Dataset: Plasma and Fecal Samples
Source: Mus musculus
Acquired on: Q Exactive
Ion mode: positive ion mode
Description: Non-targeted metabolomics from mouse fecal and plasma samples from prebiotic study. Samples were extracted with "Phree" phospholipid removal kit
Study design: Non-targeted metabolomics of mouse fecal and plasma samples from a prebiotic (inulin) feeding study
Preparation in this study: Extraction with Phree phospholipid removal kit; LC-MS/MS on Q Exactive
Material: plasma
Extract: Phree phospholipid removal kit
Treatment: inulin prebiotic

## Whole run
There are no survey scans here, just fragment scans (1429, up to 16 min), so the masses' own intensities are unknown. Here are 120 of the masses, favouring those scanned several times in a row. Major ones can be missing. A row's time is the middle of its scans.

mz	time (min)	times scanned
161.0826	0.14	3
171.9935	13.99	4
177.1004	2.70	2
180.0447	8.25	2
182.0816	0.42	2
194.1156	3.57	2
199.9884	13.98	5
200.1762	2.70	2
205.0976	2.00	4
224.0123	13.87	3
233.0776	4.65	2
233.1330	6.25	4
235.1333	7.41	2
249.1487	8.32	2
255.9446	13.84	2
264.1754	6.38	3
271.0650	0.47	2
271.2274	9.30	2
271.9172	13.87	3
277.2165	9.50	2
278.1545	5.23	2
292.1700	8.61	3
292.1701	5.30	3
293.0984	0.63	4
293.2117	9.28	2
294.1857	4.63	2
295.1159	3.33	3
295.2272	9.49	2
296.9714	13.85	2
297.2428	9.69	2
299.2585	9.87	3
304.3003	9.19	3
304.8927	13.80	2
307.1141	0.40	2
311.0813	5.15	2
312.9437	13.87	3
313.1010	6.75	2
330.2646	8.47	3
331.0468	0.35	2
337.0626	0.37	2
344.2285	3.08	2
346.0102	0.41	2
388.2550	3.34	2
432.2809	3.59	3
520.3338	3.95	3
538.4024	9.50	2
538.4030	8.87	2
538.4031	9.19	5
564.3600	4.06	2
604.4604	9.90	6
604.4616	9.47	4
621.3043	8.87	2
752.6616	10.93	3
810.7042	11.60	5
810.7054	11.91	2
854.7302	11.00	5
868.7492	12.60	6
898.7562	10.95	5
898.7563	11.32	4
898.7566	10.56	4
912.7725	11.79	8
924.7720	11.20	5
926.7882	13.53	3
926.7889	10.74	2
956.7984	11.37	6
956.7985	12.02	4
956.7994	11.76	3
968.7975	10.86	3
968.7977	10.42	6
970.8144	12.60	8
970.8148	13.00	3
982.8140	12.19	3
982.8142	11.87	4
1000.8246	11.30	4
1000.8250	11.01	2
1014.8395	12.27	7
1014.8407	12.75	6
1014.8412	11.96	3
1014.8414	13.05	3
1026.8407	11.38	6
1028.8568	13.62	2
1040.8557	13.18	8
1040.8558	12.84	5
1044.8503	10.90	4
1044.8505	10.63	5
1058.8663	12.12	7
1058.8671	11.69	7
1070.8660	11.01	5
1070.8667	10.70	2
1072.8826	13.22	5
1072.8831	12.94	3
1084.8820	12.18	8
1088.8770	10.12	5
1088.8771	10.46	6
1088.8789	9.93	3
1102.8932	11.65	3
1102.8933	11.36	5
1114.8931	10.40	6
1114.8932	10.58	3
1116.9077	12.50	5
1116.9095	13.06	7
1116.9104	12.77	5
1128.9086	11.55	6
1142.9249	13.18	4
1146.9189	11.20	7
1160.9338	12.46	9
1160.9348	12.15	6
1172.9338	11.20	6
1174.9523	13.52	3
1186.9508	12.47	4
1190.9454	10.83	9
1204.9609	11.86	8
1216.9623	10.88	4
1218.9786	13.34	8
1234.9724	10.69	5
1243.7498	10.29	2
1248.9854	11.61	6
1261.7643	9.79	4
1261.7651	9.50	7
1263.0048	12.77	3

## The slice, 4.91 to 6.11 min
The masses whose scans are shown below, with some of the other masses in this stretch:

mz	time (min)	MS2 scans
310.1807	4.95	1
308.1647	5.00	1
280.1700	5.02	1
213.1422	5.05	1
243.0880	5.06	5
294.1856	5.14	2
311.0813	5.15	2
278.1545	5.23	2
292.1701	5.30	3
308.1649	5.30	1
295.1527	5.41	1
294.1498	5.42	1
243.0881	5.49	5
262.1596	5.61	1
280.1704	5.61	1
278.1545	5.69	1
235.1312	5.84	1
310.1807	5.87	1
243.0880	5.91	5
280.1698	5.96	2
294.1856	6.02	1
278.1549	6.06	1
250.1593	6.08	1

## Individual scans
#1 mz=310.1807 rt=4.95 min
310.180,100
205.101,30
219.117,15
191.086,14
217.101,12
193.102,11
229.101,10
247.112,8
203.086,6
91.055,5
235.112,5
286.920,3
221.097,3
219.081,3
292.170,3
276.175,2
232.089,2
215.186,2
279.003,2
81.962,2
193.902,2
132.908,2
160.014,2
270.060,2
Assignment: The ion is C20H24NO2+. Confidence 1.00.
Fragment ions: 91.055 C7H7+; 191.086 C15H11+; 193.102 C15H13+; 205.101 C16H13+; 217.101 C17H13+; 219.117 C17H15+ loss of C3H9NO2; 221.097 C16H13O+ loss of C4H11NO; 229.101 C18H13+; 235.112 C17H15O+ loss of C3H9NO; 247.112 C18H15O+; 292.170 C20H22NO+ loss of H2O; 310.180 C20H24NO2+ (precursor)

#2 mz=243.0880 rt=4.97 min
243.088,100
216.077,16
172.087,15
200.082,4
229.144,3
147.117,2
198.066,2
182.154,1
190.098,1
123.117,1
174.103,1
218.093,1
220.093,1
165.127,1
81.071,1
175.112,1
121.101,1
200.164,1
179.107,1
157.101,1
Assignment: Putatively lumichrome (C12H10N4O2, [M+H]+): Cc1cc2nc3nc(O)nc(O)c3nc2cc1C.
Fragment ions: 172.087 C10H10N3+ loss of C2HNO2; 198.066 C11H8N3O+ loss of CH3NO; 200.082 C11H10N3O+ loss of HNCO; 216.077 C11H10N3O2+ loss of HCN; 243.088 C12H11N4O2+ (precursor)

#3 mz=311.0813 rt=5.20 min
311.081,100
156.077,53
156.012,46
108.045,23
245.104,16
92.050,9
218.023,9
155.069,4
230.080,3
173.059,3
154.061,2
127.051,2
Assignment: [M+H]+ of Sulfadimethoxine (C12H14N4O4S); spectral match. COc1cc(NS(=O)(=O)c2ccc(N)cc2)nc(OC)n1.
Fragment ions: 92.050 C6H6N+ (piece *c1ccc(N)cc1); 108.045 C6H6NO+; 127.051 C5H7N2O2+; 154.061 C6H8N3O2+ (piece *Nc1cc(OC)nc(OC)n1); 156.012 C6H6NO2S+ (piece *S(=O)(=O)c1ccc(N)cc1); 156.077 C6H10N3O2+ (piece *Nc1cc(OC)nc(OC)n1); 218.023 C6H8N3O4S+ (piece *S(=O)(=O)Nc1cc(OC)nc(OC)n1); 245.104 C12H13N4O2+ loss of H2O2S; 311.081 C12H15N4O4S+ (precursor)

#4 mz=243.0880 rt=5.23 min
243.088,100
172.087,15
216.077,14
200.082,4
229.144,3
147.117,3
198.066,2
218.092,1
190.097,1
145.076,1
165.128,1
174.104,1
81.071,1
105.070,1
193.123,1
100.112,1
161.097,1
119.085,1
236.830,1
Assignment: Putatively lumichrome (C12H10N4O2, [M+H]+): Cc1cc2nc3nc(O)nc(O)c3nc2cc1C.
Fragment ions: 172.087 C10H10N3+ loss of C2HNO2; 198.066 C11H8N3O+ loss of CH3NO; 200.082 C11H10N3O+ loss of HNCO; 216.077 C11H10N3O2+ loss of HCN; 243.088 C12H11N4O2+ (precursor)

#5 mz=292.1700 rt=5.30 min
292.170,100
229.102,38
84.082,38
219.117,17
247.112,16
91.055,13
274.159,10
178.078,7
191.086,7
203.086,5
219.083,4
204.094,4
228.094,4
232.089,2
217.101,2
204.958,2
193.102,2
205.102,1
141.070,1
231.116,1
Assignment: Ion C20H22NO+, likely [M+H]+ of C20H21NO; structure open. Confidence 0.93.
Structure candidates for C20H21NO [M+H]+, most likely first: CN(C)CCC=C1c2ccccc2C2OC2c2ccccc21 24%; CN(C)CCC=C1c2ccccc2CC(=O)c2ccccc21 (in silico) 14%; other 62%
Fragment ions: 84.082 C5H10N+; 91.055 C7H7+; 178.078 C14H10+•; 191.086 C15H11+; 203.086 C16H11+ loss of C4H11NO; 217.101 C17H13+ loss of C3H9NO; 219.117 C17H15+ loss of C3H7NO; 229.102 C18H13+; 247.112 C18H15O+ loss of C2H7N; 274.159 C20H20N+ loss of H2O; 292.170 C20H22NO+ (precursor)

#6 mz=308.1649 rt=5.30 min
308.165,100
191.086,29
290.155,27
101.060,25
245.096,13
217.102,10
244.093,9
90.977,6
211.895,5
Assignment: The ion is C20H22NO2+. Confidence 0.98.
Fragment ions: 101.060 C5H9O2+; 191.086 C15H11+; 217.102 C17H13+ loss of C3H9NO2; 245.096 C18H13O+; 290.155 C20H20NO+ loss of H2O; 308.165 C20H22NO2+ (precursor)

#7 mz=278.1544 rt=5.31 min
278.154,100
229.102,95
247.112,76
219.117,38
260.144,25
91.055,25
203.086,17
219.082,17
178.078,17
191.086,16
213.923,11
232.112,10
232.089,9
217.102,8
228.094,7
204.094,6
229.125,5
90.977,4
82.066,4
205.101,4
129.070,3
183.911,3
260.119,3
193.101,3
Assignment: Ion C19H20NO+, likely [M+H]+ of C19H19NO; structure open. Confidence 0.96.
Structure candidates for C19H19NO [M+H]+, most likely first: CNCCC=C1c2ccccc2C2OC2c2ccccc21 (in silico) 10%; CNCCC=C1c2ccccc2CC(=O)c2ccccc21 (in silico) 4%; other 86%
Fragment ions: 82.066 C5H8N+; 91.055 C7H7+; 178.078 C14H10+•; 191.086 C15H11+ loss of C4H9NO; 203.086 C16H11+ loss of C3H9NO; 205.101 C16H13+ loss of C3H7NO; 217.102 C17H13+ loss of C2H7NO; 219.082 C16H11O+ loss of C3H9N; 219.117 C17H15+ loss of C2H5NO; 229.102 C18H13+; 232.112 C17H14N+ loss of C2H6O; 247.112 C18H15O+ loss of CH5N; 260.144 C19H18N+ loss of H2O; 278.154 C19H20NO+ (precursor)

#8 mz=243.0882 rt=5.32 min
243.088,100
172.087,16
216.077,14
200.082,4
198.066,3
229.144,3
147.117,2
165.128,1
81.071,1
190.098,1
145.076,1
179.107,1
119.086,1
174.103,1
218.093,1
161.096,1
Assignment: Putatively lumichrome (C12H10N4O2, [M+H]+): Cc1cc2nc3nc(O)nc(O)c3nc2cc1C.
Fragment ions: 172.087 C10H10N3+ loss of C2HNO2; 198.066 C11H8N3O+ loss of CH3NO; 200.082 C11H10N3O+ loss of HNCO; 216.077 C11H10N3O2+ loss of HCN; 243.088 C12H11N4O2+ (precursor)

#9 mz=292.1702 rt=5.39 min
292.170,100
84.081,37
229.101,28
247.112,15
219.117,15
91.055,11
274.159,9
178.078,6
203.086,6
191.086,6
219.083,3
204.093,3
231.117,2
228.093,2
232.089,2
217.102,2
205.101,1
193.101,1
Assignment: Ion C20H22NO+, likely [M+H]+ of C20H21NO; structure open. Confidence 0.93. Class: Dibenzocycloheptenes.
Structure candidates for C20H21NO [M+H]+, most likely first: CN(C)CCC=C1c2ccccc2C2OC2c2ccccc21 24%; CN(C)CCC=C1c2ccccc2CC(=O)c2ccccc21 (in silico) 14%; other 62%
Fragment ions: 84.081 C5H10N+; 91.055 C7H7+; 178.078 C14H10+•; 191.086 C15H11+; 203.086 C16H11+ loss of C4H11NO; 217.102 C17H13+ loss of C3H9NO; 219.117 C17H15+ loss of C3H7NO; 229.101 C18H13+; 231.117 C18H15+ loss of C2H7NO; 247.112 C18H15O+ loss of C2H7N; 274.159 C20H20N+ loss of H2O; 292.170 C20H22NO+ (precursor)

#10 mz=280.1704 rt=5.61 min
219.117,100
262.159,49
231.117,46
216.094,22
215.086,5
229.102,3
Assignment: Ion C19H22NO+, likely [M+H]+ of C19H21NO; structure open. Confidence 0.98.
Structure candidates for C19H21NO [M+H]+, most likely first: E-10-Hydroxynortriptyline, CNCCC=C1c2ccccc2CC(O)c2ccccc21 39%; CNCC(CO)=C1c2ccccc2CCc2ccccc21 3%; other 58%
Fragment ions: 216.094 C17H12+•; 219.117 C17H15+ loss of C2H7NO; 231.117 C18H15+; 262.159 C19H20N+ loss of H2O

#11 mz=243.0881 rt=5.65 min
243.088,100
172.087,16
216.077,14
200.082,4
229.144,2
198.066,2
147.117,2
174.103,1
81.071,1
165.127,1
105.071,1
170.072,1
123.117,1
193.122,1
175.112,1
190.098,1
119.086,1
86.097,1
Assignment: Level 2: lumichrome | C12H10N4O2 | [M+H]+ | Cc1cc2nc3nc(O)nc(O)c3nc2cc1C.
Fragment ions: 172.087 C10H10N3+ loss of C2HNO2; 198.066 C11H8N3O+ loss of CH3NO; 200.082 C11H10N3O+ loss of HNCO; 216.077 C11H10N3O2+ loss of HCN; 243.088 C12H11N4O2+ (precursor)

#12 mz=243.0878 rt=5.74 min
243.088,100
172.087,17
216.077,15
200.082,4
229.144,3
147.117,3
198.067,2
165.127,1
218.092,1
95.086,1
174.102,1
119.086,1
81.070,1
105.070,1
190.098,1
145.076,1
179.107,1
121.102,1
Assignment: C12H10N4O2, [M+H]+: lumichrome or an isomer (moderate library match). Cc1cc2nc3nc(O)nc(O)c3nc2cc1C.
Fragment ions: 172.087 C10H10N3+ loss of C2HNO2; 198.067 C11H8N3O+ loss of CH3NO; 200.082 C11H10N3O+ loss of HNCO; 216.077 C11H10N3O2+ loss of HCN; 243.088 C12H11N4O2+ (precursor)

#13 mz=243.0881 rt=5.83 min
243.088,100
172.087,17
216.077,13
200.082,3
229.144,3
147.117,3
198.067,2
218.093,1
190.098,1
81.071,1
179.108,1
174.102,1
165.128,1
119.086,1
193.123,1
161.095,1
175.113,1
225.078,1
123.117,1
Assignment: Neutral formula C12H10N4O2 ([M+H]+); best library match lumichrome, SMILES c1(O)nc(O)c2nc3cc(C)c(C)cc3nc2n1.
Fragment ions: 172.087 C10H10N3+ loss of C2HNO2; 198.067 C11H8N3O+ loss of CH3NO; 200.082 C11H10N3O+ loss of HNCO; 216.077 C11H10N3O2+ loss of HCN; 243.088 C12H11N4O2+ (precursor)

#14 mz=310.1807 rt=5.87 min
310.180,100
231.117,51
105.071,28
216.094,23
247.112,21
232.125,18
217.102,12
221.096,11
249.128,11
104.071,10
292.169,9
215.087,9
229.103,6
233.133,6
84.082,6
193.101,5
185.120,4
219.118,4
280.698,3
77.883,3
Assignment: The ion is C20H24NO2+. Confidence 1.00.
Fragment ions: 84.082 C5H10N+; 104.071 C4H10NO2+; 105.071 C8H9+; 193.101 C15H13+; 215.087 C17H11+; 216.094 C17H12+•; 217.102 C17H13+; 219.118 C17H15+ loss of C3H9NO2; 221.096 C16H13O+ loss of C4H11NO; 229.103 C18H13+; 231.117 C18H15+; 232.125 C18H16+•; 233.133 C18H17+ loss of C2H7NO2; 247.112 C18H15O+; 249.128 C18H17O+ loss of C2H7NO; 292.169 C20H22NO+ loss of H2O; 310.180 C20H24NO2+ (precursor)

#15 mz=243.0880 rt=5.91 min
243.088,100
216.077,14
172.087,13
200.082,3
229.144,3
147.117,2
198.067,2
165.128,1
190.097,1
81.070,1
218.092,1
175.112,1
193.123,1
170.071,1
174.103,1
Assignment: [M+H]+ of lumichrome (C12H10N4O2); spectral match. Cc1cc2nc3nc(O)nc(O)c3nc2cc1C.
Fragment ions: 172.087 C10H10N3+ loss of C2HNO2; 198.067 C11H8N3O+ loss of CH3NO; 200.082 C11H10N3O+ loss of HNCO; 216.077 C11H10N3O2+ loss of HCN; 243.088 C12H11N4O2+ (precursor)

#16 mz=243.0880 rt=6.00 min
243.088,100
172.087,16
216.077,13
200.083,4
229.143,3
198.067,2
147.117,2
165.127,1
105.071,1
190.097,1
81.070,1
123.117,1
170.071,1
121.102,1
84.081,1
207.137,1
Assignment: lumichrome, C12H10N4O2, [M+H]+, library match (level 2). SMILES Cc1cc2nc3nc(O)nc(O)c3nc2cc1C.
Fragment ions: 172.087 C10H10N3+ loss of C2HNO2; 198.067 C11H8N3O+ loss of CH3NO; 200.083 C11H10N3O+ loss of HNCO; 216.077 C11H10N3O2+ loss of HCN; 243.088 C12H11N4O2+ (precursor)

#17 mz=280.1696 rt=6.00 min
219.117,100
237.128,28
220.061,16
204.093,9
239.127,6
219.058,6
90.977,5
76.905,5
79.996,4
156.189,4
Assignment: The ion is C19H22NO+. Confidence 0.99.
Fragment ions: 219.117 C17H15+ loss of C2H7NO; 237.128 C17H17O+ loss of C2H5N

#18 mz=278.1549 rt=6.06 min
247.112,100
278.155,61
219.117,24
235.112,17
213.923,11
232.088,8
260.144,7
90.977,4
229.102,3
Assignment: The ion is C19H20NO+. Confidence 0.98.
Fragment ions: 219.117 C17H15+ loss of C2H5NO; 235.112 C17H15O+ loss of C2H5N; 247.112 C18H15O+ loss of CH5N; 260.144 C19H18N+ loss of H2O; 278.155 C19H20NO+ (precursor)

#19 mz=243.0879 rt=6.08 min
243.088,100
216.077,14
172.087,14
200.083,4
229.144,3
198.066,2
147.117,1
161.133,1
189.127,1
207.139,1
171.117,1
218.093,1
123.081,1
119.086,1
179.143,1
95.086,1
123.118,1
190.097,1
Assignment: lumichrome, C12H10N4O2, [M+H]+, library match (level 2). SMILES Cc1cc2nc3nc(O)nc(O)c3nc2cc1C.
Fragment ions: 172.087 C10H10N3+ loss of C2HNO2; 198.066 C11H8N3O+ loss of CH3NO; 200.083 C11H10N3O+ loss of HNCO; 216.077 C11H10N3O2+ loss of HCN; 243.088 C12H11N4O2+ (precursor)

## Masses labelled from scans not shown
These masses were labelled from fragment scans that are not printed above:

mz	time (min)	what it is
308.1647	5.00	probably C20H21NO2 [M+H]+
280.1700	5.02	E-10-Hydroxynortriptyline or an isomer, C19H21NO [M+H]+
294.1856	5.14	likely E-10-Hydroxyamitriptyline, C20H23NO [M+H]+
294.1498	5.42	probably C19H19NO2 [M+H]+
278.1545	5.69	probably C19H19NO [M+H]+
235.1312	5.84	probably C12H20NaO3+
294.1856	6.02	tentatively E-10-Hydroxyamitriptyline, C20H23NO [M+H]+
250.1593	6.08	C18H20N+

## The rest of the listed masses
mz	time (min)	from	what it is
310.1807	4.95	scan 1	C20H24NO2+
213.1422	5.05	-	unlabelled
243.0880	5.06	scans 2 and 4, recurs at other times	putatively lumichrome, C12H10N4O2 [M+H]+ (perhaps background, or a peak's tail)
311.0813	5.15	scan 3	putatively Sulfadimethoxine, C12H14N4O4S [M+H]+, often an added standard
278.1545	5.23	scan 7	probably C19H19NO [M+H]+
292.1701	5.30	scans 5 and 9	probably C20H21NO [M+H]+
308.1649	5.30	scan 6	C20H22NO2+
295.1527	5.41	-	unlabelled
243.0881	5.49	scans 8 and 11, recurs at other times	putatively lumichrome, C12H10N4O2 [M+H]+ (perhaps background, or a peak's tail)
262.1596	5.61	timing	probably [M+H-H2O]+ of the molecule that gives 280.1704 (C19H21NO)
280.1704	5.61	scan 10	probably C19H21NO [M+H]+
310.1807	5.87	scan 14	C20H24NO2+
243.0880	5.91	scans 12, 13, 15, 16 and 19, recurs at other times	putatively lumichrome, C12H10N4O2 [M+H]+ (perhaps background, or a peak's tail)
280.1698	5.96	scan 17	C19H22NO+
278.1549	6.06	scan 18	C19H20NO+

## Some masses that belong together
- At 5.61 min, 2 masses probably come from one molecule, C19H21NO: 280.1704 [M+H]+ and 262.1596 [M+H-H2O]+.